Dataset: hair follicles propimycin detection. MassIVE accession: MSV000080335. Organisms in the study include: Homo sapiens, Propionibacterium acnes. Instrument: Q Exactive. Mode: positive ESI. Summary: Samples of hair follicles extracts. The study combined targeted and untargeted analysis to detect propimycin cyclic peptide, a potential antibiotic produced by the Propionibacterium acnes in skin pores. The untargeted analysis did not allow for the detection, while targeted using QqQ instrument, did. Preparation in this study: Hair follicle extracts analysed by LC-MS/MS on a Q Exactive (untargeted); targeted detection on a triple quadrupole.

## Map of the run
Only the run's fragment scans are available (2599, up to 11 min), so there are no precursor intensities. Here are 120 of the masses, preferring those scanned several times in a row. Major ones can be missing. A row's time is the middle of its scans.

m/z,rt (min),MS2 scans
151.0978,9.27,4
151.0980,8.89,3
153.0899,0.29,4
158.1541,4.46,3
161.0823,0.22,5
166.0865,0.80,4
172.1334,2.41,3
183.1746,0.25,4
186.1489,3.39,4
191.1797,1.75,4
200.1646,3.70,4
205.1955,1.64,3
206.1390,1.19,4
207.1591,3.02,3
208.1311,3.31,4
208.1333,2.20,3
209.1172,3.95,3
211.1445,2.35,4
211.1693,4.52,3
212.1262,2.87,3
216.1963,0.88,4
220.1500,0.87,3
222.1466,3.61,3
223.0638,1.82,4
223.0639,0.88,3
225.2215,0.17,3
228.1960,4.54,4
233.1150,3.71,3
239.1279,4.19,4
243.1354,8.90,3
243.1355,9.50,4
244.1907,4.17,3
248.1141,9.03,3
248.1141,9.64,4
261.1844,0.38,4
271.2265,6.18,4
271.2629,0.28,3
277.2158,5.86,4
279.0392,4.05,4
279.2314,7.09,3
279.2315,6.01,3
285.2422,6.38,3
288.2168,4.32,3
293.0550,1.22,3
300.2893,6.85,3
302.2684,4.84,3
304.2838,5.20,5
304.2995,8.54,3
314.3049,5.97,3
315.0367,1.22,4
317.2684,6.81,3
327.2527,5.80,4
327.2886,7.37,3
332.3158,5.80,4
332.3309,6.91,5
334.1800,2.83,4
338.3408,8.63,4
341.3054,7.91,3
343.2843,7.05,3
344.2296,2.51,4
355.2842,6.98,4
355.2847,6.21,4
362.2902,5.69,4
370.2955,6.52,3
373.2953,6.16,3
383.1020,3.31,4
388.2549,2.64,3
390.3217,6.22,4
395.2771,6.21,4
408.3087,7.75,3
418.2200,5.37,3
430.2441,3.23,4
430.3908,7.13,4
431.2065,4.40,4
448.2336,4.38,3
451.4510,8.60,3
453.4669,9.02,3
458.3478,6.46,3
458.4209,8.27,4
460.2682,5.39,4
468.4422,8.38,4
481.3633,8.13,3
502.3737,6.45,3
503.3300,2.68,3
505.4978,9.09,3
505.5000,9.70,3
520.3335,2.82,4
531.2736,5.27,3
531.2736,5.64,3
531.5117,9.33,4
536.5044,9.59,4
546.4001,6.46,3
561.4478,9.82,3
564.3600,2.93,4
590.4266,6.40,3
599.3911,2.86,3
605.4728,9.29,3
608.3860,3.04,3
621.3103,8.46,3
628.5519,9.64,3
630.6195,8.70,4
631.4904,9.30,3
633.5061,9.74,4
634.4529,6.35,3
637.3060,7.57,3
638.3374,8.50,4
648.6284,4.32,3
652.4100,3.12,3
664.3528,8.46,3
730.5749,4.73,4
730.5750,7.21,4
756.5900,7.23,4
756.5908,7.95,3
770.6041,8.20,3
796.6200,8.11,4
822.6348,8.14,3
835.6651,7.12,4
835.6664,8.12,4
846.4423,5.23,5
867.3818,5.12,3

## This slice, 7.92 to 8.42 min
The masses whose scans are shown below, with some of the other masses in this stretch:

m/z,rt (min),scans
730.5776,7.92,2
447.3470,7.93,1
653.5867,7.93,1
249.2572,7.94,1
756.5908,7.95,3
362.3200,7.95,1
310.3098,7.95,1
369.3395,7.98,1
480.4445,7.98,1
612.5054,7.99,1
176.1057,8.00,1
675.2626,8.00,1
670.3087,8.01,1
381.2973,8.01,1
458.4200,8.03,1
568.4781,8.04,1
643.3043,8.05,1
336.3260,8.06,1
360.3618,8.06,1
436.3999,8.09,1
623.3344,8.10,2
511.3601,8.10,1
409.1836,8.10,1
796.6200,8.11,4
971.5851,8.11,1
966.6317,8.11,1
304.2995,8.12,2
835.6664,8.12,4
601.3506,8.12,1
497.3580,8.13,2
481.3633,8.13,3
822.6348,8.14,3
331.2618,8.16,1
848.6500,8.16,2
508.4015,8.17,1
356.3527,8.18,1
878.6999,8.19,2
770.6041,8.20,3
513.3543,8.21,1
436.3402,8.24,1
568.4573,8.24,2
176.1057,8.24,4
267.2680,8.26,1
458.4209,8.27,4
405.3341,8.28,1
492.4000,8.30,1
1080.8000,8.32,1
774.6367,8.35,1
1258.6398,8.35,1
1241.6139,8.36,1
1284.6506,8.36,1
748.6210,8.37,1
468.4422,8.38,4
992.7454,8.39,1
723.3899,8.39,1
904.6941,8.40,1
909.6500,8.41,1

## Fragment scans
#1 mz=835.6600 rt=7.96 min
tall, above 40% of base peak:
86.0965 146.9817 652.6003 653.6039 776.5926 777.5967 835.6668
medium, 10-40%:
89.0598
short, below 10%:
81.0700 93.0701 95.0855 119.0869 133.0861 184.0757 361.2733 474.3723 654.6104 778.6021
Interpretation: Ion C47H93N2NaO6P+, likely [M+Na]+ of C47H93N2O6P; structure open. Confidence 0.95. Class: Sphingolipids.
Peak formulas, by exact mass: m/z 835.6668 C47H93N2NaO6P+ precursor | m/z 776.5926 C44H84NNaO6P+ (C3H9N lost) | m/z 474.3723 C26H53NO4P+ | m/z 184.0757 C12H10NO+ | m/z 146.9817 C2H5NaO4P+ | m/z 95.0855 C7H11+ | m/z 93.0701 C7H9+ | m/z 86.0965 C5H12N+ | m/z 81.0700 C6H9+

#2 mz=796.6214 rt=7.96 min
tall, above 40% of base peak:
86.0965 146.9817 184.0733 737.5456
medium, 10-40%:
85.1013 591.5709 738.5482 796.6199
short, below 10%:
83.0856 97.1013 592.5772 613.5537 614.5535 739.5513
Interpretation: Best ion formula, uncertain: C44H88NNaO7P+. Confidence 0.85. Class: Glycerophospholipids.
Peak formulas, by exact mass: m/z 796.6199 C44H88NNaO7P+ precursor | m/z 737.5456 C41H79NaO7P+ (C3H9N lost) | m/z 146.9817 C2H5NaO4P+ | m/z 97.1013 C7H13+ | m/z 86.0965 C5H12N+ | m/z 85.1013 C6H13+ | m/z 83.0856 C6H11+

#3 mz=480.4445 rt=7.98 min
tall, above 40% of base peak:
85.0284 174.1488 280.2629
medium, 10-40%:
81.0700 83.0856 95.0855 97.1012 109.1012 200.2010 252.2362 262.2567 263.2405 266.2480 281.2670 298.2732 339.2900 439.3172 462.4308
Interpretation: Composition C30H58NO3+; not identified further. Confidence 0.97.
Peak formulas, by exact mass: m/z 462.4308 C30H56NO2+ (H2O lost) | m/z 339.2900 C21H39O3+ | m/z 298.2732 C18H36NO2+ | m/z 280.2629 C18H34NO+ | m/z 266.2480 C17H32NO+ | m/z 200.2010 C12H26NO+ | m/z 174.1488 C9H20NO2+ | m/z 109.1012 C8H13+ | m/z 97.1012 C7H13+ | m/z 95.0855 C7H11+ | m/z 85.0284 C4H5O2+ | m/z 83.0856 C6H11+ | m/z 81.0700 C6H9+

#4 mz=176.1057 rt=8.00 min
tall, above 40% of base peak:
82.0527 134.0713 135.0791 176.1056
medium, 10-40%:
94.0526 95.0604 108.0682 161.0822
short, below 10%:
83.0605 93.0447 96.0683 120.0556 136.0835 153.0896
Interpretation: Unknown.

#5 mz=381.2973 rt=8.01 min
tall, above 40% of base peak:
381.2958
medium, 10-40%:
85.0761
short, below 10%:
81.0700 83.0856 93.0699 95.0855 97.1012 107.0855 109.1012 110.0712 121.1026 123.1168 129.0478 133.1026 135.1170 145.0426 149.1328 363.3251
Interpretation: Best ion formula, uncertain: C21H42NaO4+. A better scan would help confirm this. Confidence 0.76.
Peak formulas, by exact mass: m/z 381.2958 C21H42NaO4+ precursor | m/z 149.1328 C11H17+ | m/z 109.1012 C8H13+ | m/z 107.0855 C8H11+ | m/z 97.1012 C7H13+ | m/z 95.0855 C7H11+ | m/z 93.0699 C7H9+ | m/z 83.0856 C6H11+ | m/z 81.0700 C6H9+

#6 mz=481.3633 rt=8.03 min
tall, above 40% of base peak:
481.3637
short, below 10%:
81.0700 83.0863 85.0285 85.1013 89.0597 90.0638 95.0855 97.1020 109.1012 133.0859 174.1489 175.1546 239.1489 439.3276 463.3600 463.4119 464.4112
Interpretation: Fragments with one fitting formula: 109.1012 C8H13+, 97.1020 C7H13+, 95.0855 C7H11+, 89.0597 C4H9O2+, 85.1013 C6H13+, 85.0285 C4H5O2+, 83.0863 C6H11+, 81.0700 C6H9+. Often a marker: 89.0597 (polyethylene glycol unit); isomers are possible.

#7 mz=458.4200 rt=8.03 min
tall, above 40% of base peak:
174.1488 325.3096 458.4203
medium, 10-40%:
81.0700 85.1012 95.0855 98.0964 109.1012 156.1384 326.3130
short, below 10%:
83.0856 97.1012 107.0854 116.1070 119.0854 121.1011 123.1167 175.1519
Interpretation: Ion C27H56NO4+, likely [M+H]+ of C27H55NO4; structure open. Confidence 0.96.
Peak formulas, by exact mass: m/z 458.4203 C27H56NO4+ precursor | m/z 325.3096 C21H41O2+ | m/z 174.1488 C9H20NO2+ | m/z 156.1384 C9H18NO+ | m/z 119.0854 C9H11+ | m/z 116.1070 C6H14NO+ | m/z 109.1012 C8H13+ | m/z 107.0854 C8H11+ | m/z 98.0964 C6H12N+ | m/z 97.1012 C7H13+ | m/z 95.0855 C7H11+ | m/z 85.1012 C6H13+ | m/z 83.0856 C6H11+ | m/z 81.0700 C6H9+

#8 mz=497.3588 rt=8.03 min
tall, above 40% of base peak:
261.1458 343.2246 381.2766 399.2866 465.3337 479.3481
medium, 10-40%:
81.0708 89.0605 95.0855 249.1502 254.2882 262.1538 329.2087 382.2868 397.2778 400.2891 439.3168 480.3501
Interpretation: Best ion formula, uncertain: C30H50NaO4+. This ion alone may not settle the call. Confidence 0.75.
Peak formulas, by exact mass: m/z 479.3481 C30H48NaO3+ (H2O lost) | m/z 465.3337 C29H46NaO3+ (CH4O lost) | m/z 439.3168 C27H44NaO3+ (C3H6O lost) | m/z 399.2866 C24H40NaO3+ (C6H10O lost) | m/z 381.2766 C24H38NaO2+ | m/z 329.2087 C19H30NaO3+ | m/z 261.1458 C14H22NaO3+ | m/z 95.0855 C7H11+ | m/z 81.0708 C6H9+

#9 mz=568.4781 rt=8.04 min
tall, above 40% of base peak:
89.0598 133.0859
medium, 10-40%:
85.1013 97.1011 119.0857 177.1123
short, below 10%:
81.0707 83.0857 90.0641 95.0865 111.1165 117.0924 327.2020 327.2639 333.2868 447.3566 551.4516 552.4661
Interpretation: [M+NH4]+ of C30H62O8; a weak lead is CCCCCCCCCCCCCCCCOCCOCCOCCOCCOCCOCCOCCO or something close to it. Confidence 0.67. Class: Organooxygen compounds.
Peak formulas, by exact mass: m/z 551.4516 C30H63O8+ (NH3 lost) | m/z 327.2020 C14H31O8+ | m/z 119.0857 C9H11+ | m/z 111.1165 C8H15+ | m/z 97.1011 C7H13+ | m/z 95.0865 C7H11+ | m/z 85.1013 C6H13+ | m/z 83.0857 C6H11+ | m/z 81.0707 C6H9+

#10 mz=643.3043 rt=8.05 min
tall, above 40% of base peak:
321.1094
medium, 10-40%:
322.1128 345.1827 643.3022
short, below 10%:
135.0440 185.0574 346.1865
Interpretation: Avobenzone, COc1ccc(C(=O)CC(=O)c2ccc(C(C)(C)C)cc2)cc1; C20H22O3, [2M+Na]+. No standard was run. Confidence 0.90. Class: Linear 1,3-diarylpropanoids. This ion alone may not settle the call.
Peak formulas, by exact mass: m/z 643.3022 C40H44NaO6+ precursor | m/z 345.1827 C22H26NaO2+ | m/z 321.1094 C18H18NaO4+ | m/z 185.0574 C10H10NaO2+ | m/z 135.0440 C8H7O2+ methylenedioxybenzyl or methoxybenzoyl

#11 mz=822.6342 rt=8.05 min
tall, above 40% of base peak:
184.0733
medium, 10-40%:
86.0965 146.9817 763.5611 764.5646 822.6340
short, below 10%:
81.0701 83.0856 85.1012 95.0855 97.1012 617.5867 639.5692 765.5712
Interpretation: A weak lead: PC O-40:5, C48H88NO7P, [M+H]+. A better scan would help confirm this. Confidence 0.58.
Peak formulas, by exact mass: m/z 822.6340 C48H89NO7P+ precursor | m/z 763.5611 C45H80O7P+ (C3H9N lost) | m/z 639.5692 C43H75O3+ | m/z 617.5867 C41H77O3+ | m/z 184.0733 C5H15NO4P+ | m/z 97.1012 C7H13+ | m/z 95.0855 C7H11+ | m/z 86.0965 C5H12N+ | m/z 85.1012 C6H13+ | m/z 83.0856 C6H11+ | m/z 81.0701 C6H9+

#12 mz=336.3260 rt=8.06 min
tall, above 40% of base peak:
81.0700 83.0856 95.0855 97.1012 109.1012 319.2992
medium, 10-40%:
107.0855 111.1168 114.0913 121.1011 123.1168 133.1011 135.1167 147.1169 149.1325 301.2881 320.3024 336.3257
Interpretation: Ion C22H42NO+, likely [M+H]+ of C22H41NO; structure open. Confidence 0.95.
Peak formulas, by exact mass: m/z 336.3257 C22H42NO+ precursor | m/z 319.2992 C22H39O+ (NH3 lost) | m/z 301.2881 C22H37+ (H2O + NH3 lost) | m/z 149.1325 C11H17+ | m/z 147.1169 C11H15+ | m/z 133.1011 C10H13+ | m/z 114.0913 C6H12NO+ | m/z 111.1168 C8H15+ | m/z 109.1012 C8H13+ | m/z 107.0855 C8H11+ | m/z 97.1012 C7H13+ | m/z 95.0855 C7H11+ | m/z 83.0856 C6H11+ | m/z 81.0700 C6H9+

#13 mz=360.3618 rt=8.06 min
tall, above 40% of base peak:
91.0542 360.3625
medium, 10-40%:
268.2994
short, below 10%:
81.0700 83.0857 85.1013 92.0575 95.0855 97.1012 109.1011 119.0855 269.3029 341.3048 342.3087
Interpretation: Cetalkonium, CCCCCCCCCCCCCCCC[N+](C)(C)Cc1ccccc1 or a close isomer (C25H46N, [M]+). Confidence 0.91. Class: Benzene and substituted derivatives.
Peak formulas, by exact mass: m/z 360.3625 C25H46N+ precursor | m/z 268.2994 C18H38N+ (C7H8 lost) | m/z 119.0855 C9H11+ | m/z 109.1011 C8H13+ | m/z 97.1012 C7H13+ | m/z 95.0855 C7H11+ | m/z 91.0542 C7H7+ | m/z 85.1013 C6H13+ | m/z 83.0857 C6H11+ | m/z 81.0700 C6H9+

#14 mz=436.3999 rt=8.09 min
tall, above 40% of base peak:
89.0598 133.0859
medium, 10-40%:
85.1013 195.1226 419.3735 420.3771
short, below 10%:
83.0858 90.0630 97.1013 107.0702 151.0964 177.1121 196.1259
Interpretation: Likely 2-[2-[2-(2-hexadecoxyethoxy)ethoxy]ethoxy]ethanol, CCCCCCCCCCCCCCCCOCCOCCOCCOCCO or a close isomer (C24H50O5, [M+NH4]+). Confidence 0.72. Class: Organooxygen compounds.
Peak formulas, by exact mass: m/z 419.3735 C24H51O5+ (NH3 lost) | m/z 195.1226 C8H19O5+ | m/z 151.0964 C6H15O4+ | m/z 107.0702 C4H11O3+ | m/z 97.1013 C7H13+ | m/z 85.1013 C6H13+ | m/z 83.0858 C6H11+

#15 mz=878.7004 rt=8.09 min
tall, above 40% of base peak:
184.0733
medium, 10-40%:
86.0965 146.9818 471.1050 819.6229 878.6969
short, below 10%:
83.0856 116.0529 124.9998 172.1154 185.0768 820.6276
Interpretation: Probably PC O-44:5, C52H96NO7P, as [M+H]+. Confidence 0.83.
Peak formulas, by exact mass: m/z 878.6969 C52H97NO7P+ precursor | m/z 819.6229 C49H88O7P+ (C3H9N lost) | m/z 184.0733 C5H15NO4P+ | m/z 124.9998 C2H6O4P+ | m/z 86.0965 C5H12N+ | m/z 83.0856 C6H11+

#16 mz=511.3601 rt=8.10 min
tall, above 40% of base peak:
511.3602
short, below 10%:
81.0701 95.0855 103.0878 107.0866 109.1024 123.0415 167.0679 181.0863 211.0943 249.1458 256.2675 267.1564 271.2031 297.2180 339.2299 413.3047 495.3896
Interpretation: Best ion formula, uncertain: C27H52NaO7+.

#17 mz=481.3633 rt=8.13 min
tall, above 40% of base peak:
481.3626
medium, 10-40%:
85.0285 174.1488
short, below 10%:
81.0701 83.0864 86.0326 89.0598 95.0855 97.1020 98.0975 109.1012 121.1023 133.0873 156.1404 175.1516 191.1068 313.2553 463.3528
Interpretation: Losses from the precursor: H2O to 463.3528. Fragments with one fitting formula: 109.1012 C8H13+, 98.0975 C6H12N+, 97.1020 C7H13+, 95.0855 C7H11+, 89.0598 C4H9O2+, 85.0285 C4H5O2+, 83.0864 C6H11+, 81.0701 C6H9+. Often a marker: 89.0598 (polyethylene glycol unit); isomers are possible.

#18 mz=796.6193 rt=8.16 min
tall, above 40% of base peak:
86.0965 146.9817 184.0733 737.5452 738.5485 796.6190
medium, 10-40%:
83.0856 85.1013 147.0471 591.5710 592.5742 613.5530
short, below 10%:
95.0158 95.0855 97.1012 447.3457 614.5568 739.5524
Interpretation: Ion C44H88NNaO7P+, likely [M+Na]+ of C44H88NO7P; structure open. Confidence 0.85. Class: Glycerophospholipids.
Peak formulas, by exact mass: m/z 796.6190 C44H88NNaO7P+ precursor | m/z 737.5452 C41H79NaO7P+ (C3H9N lost) | m/z 447.3457 C26H48NaO4+ | m/z 146.9817 C2H5NaO4P+ | m/z 97.1012 C7H13+ | m/z 95.0855 C7H11+ | m/z 86.0965 C5H12N+ | m/z 85.1013 C6H13+ | m/z 83.0856 C6H11+

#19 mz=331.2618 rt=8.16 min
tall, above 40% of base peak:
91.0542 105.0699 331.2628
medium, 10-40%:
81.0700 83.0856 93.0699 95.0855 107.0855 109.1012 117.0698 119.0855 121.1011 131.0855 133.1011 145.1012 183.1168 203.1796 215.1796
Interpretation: Ion C22H35O2+, likely [M+H]+ of C22H34O2; structure open. Confidence 0.81.
Peak formulas, by exact mass: m/z 331.2628 C22H35O2+ precursor | m/z 215.1796 C16H23+ | m/z 203.1796 C15H23+ | m/z 145.1012 C11H13+ | m/z 133.1011 C10H13+ | m/z 131.0855 C10H11+ | m/z 119.0855 C9H11+ | m/z 117.0698 C9H9+ | m/z 109.1012 C8H13+ | m/z 107.0855 C8H11+ | m/z 105.0699 C8H9+ | m/z 95.0855 C7H11+ | m/z 93.0699 C7H9+ | m/z 91.0542 C7H7+ | m/z 83.0856 C6H11+ | m/z 81.0700 C6H9+

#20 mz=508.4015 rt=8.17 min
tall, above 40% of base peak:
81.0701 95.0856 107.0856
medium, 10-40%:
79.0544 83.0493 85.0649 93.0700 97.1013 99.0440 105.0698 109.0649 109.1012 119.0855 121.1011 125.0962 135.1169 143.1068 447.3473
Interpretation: Ion C30H54NO5+, likely [M+NH4]+ of C30H50O5; structure open. Confidence 0.71. Class: Prenol lipids.
Peak formulas, by exact mass: m/z 447.3473 C28H47O4+ (C2H7NO lost) | m/z 143.1068 C8H15O2+ | m/z 125.0962 C8H13O+ | m/z 119.0855 C9H11+ | m/z 109.1012 C8H13+ | m/z 109.0649 C7H9O+ | m/z 107.0856 C8H11+ | m/z 105.0698 C8H9+ | m/z 99.0440 C5H7O2+ | m/z 97.1013 C7H13+ | m/z 95.0856 C7H11+ | m/z 93.0700 C7H9+ | m/z 85.0649 C5H9O+ | m/z 83.0493 C5H7O+ | m/z 81.0701 C6H9+ | m/z 79.0544 C6H7+

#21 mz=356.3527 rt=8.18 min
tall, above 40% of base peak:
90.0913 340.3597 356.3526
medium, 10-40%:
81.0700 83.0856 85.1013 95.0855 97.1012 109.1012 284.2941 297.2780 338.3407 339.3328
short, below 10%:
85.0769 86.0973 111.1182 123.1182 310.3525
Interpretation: Ion C22H46NO2+, likely [M+H]+ of C22H45NO2; structure open. Confidence 0.94. Class: Fatty Acyls.
Peak formulas, by exact mass: m/z 356.3526 C22H46NO2+ precursor | m/z 338.3407 C22H44NO+ (H2O lost) | m/z 297.2780 C19H37O2+ (C3H9N lost) | m/z 284.2941 C18H38NO+ (C4H8O lost) | m/z 109.1012 C8H13+ | m/z 97.1012 C7H13+ | m/z 95.0855 C7H11+ | m/z 90.0913 C4H12NO+ | m/z 86.0973 C5H12N+ | m/z 85.1013 C6H13+ | m/z 83.0856 C6H11+ | m/z 81.0700 C6H9+

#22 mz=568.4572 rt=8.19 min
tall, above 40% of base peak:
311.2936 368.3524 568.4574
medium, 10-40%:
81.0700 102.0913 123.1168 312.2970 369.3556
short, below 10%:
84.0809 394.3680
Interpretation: Ion C33H62NO6+, likely [M+H]+ of C33H61NO6; structure open. Confidence 0.96. Class: Fatty Acyls.
Peak formulas, by exact mass: m/z 568.4574 C33H62NO6+ precursor | m/z 394.3680 C25H48NO2+ | m/z 368.3524 C23H46NO2+ | m/z 311.2936 C20H39O2+ | m/z 102.0913 C5H12NO+ | m/z 84.0809 C5H10N+ | m/z 81.0700 C6H9+
Chance of each structure for C33H61NO6 [M+H]+: CCCCCCCCCCCCCCCCCC(=O)OCCN1C(C)(C)CC(OC(=O)CCC(=O)O)CC1(C)C (in silico) (0.22) | other (0.78)

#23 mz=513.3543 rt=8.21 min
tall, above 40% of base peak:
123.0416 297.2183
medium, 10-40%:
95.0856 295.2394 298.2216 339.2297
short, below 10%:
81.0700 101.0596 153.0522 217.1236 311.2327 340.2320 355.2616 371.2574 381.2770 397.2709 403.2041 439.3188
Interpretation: Elutes with scan 20, and together they fit one molecule, C30H50O5, as [M+NH4]+ there and [M+Na]+ here. That would make the ion C30H50NaO5+.
Peak formulas, by exact mass: m/z 397.2709 C24H38NaO3+ | m/z 381.2770 C24H38NaO2+ | m/z 339.2297 C21H32NaO2+ | m/z 311.2327 C20H32NaO+ | m/z 297.2183 C19H30NaO+ | m/z 217.1236 C14H17O2+ | m/z 153.0522 C6H10NaO3+ | m/z 123.0416 C5H8NaO2+ | m/z 101.0596 C5H9O2+ | m/z 95.0856 C7H11+ | m/z 81.0700 C6H9+

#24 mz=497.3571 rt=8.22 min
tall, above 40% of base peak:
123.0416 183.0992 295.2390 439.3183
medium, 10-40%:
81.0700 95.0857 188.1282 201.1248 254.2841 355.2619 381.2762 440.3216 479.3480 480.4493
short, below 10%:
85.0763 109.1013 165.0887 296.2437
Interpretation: Losses from the precursor: H2O to 479.3480. Fragments with one fitting formula: 109.1013 C8H13+, 95.0857 C7H11+, 85.0763 C4H9N2+, 81.0700 C6H9+.

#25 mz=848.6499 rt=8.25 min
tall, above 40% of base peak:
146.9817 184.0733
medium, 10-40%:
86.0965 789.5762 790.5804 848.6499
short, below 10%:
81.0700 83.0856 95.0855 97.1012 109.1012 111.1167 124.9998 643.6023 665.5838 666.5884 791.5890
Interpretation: Best ion formula, uncertain: C48H92NNaO7P+. Confidence 0.68. Class: Glycerophospholipids.
Peak formulas, by exact mass: m/z 848.6499 C48H92NNaO7P+ precursor | m/z 791.5890 C45H85NaO7P+ (C3H7N lost) | m/z 790.5804 C45H84NaO7P+• | m/z 789.5762 C45H83NaO7P+ (C3H9N lost) | m/z 666.5884 C39H82NNaO3P+ | m/z 146.9817 C2H5NaO4P+ | m/z 111.1167 C8H15+ | m/z 109.1012 C8H13+ | m/z 97.1012 C7H13+ | m/z 95.0855 C7H11+ | m/z 86.0965 C5H12N+ | m/z 83.0856 C6H11+ | m/z 81.0700 C6H9+

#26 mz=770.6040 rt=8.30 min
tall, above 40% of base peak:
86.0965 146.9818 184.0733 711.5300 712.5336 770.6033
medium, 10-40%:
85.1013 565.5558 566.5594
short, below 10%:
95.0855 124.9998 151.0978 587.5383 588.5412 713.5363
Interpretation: Best ion formula, uncertain: C42H86NNaO7P+. This ion alone may not settle the call. Confidence 0.53.
Peak formulas, by exact mass: m/z 770.6033 C42H86NNaO7P+ precursor | m/z 711.5300 C39H77NaO7P+ (C3H9N lost) | m/z 565.5558 C37H73O3+ | m/z 146.9818 C2H5NaO4P+ | m/z 95.0855 C7H11+ | m/z 86.0965 C5H12N+ | m/z 85.1013 C6H13+

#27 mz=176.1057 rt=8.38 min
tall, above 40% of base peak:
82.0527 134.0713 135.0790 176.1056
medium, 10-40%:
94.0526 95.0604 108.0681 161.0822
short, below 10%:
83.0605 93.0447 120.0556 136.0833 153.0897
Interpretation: Best ion formula, uncertain: C11H14NO+. This spectrum alone may not be enough to confirm it.

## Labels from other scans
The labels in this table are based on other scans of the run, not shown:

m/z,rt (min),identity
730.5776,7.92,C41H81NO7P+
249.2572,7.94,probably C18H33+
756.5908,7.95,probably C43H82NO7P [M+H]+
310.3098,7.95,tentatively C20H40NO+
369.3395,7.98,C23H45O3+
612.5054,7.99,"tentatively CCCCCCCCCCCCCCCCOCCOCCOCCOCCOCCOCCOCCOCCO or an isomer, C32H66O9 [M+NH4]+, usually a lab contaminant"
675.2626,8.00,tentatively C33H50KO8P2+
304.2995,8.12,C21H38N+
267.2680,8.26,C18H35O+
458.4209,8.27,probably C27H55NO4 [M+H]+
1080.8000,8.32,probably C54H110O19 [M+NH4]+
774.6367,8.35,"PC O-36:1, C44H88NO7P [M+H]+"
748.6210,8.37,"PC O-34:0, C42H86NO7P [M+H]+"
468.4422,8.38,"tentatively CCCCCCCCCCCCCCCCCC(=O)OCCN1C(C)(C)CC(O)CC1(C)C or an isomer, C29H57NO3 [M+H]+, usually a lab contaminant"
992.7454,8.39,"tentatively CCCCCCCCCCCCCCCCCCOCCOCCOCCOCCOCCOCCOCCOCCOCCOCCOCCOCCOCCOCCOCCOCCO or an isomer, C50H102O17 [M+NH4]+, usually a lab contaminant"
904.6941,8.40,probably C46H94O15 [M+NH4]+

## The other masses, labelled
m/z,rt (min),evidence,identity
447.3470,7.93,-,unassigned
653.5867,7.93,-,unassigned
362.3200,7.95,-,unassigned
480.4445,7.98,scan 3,C30H58NO3+
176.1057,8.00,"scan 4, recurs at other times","unassigned (perhaps background, or a peak's tail)"
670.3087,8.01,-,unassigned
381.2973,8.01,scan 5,tentatively C21H42NaO4+
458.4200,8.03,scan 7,probably C27H55NO4 [M+H]+
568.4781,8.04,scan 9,"tentatively CCCCCCCCCCCCCCCCOCCOCCOCCOCCOCCOCCOCCO or an isomer, C30H62O8 [M+NH4]+, usually a lab contaminant"
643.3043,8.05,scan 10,"likely Avobenzone, C20H22O3 [2M+Na]+"
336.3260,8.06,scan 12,probably C22H41NO [M+H]+
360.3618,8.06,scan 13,"Cetalkonium or an isomer, C25H46N [M]+, usually a lab contaminant"
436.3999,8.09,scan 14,"likely 2-[2-[2-(2-hexadecoxyethoxy)ethoxy]ethoxy]ethanol or an isomer, C24H50O5 [M+NH4]+, usually a lab contaminant"
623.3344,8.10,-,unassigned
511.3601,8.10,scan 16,tentatively C27H52NaO7+
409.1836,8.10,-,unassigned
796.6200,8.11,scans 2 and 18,probably C44H88NO7P [M+Na]+
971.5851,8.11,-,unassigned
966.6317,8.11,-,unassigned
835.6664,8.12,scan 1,probably C47H93N2O6P [M+Na]+
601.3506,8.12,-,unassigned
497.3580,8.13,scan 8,tentatively C30H50NaO4+
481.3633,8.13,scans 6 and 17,unassigned
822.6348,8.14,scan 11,"tentatively PC O-40:5, C48H88NO7P [M+H]+"
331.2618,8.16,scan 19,probably C22H34O2 [M+H]+
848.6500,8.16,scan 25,tentatively C48H92NNaO7P+
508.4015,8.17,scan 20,probably C30H50O5 [M+NH4]+
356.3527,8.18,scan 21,probably C22H45NO2 [M+H]+
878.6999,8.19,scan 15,"likely PC O-44:5, C52H96NO7P [M+H]+"
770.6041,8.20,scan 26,tentatively C42H86NNaO7P+
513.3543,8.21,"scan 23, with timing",probably [M+Na]+ of the molecule that gives 508.4015 (C30H50O5)
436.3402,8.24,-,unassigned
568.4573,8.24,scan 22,probably C33H61NO6 [M+H]+
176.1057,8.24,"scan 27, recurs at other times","tentatively C11H14NO+ (perhaps background, or a peak's tail)"
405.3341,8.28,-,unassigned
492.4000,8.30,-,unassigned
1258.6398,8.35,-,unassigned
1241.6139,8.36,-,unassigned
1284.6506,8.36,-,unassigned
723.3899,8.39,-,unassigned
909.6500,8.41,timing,probably [M+Na]+ of the molecule that gives 904.6941 (C46H94O15)

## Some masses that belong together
- At 8.17 min, 2 masses probably come from one molecule, C30H50O5: 508.4015 [M+NH4]+ and 513.3543 [M+Na]+.
- At 8.40 min, 2 masses probably come from one molecule, C46H94O15: 904.6941 [M+NH4]+ and 909.6500 [M+Na]+.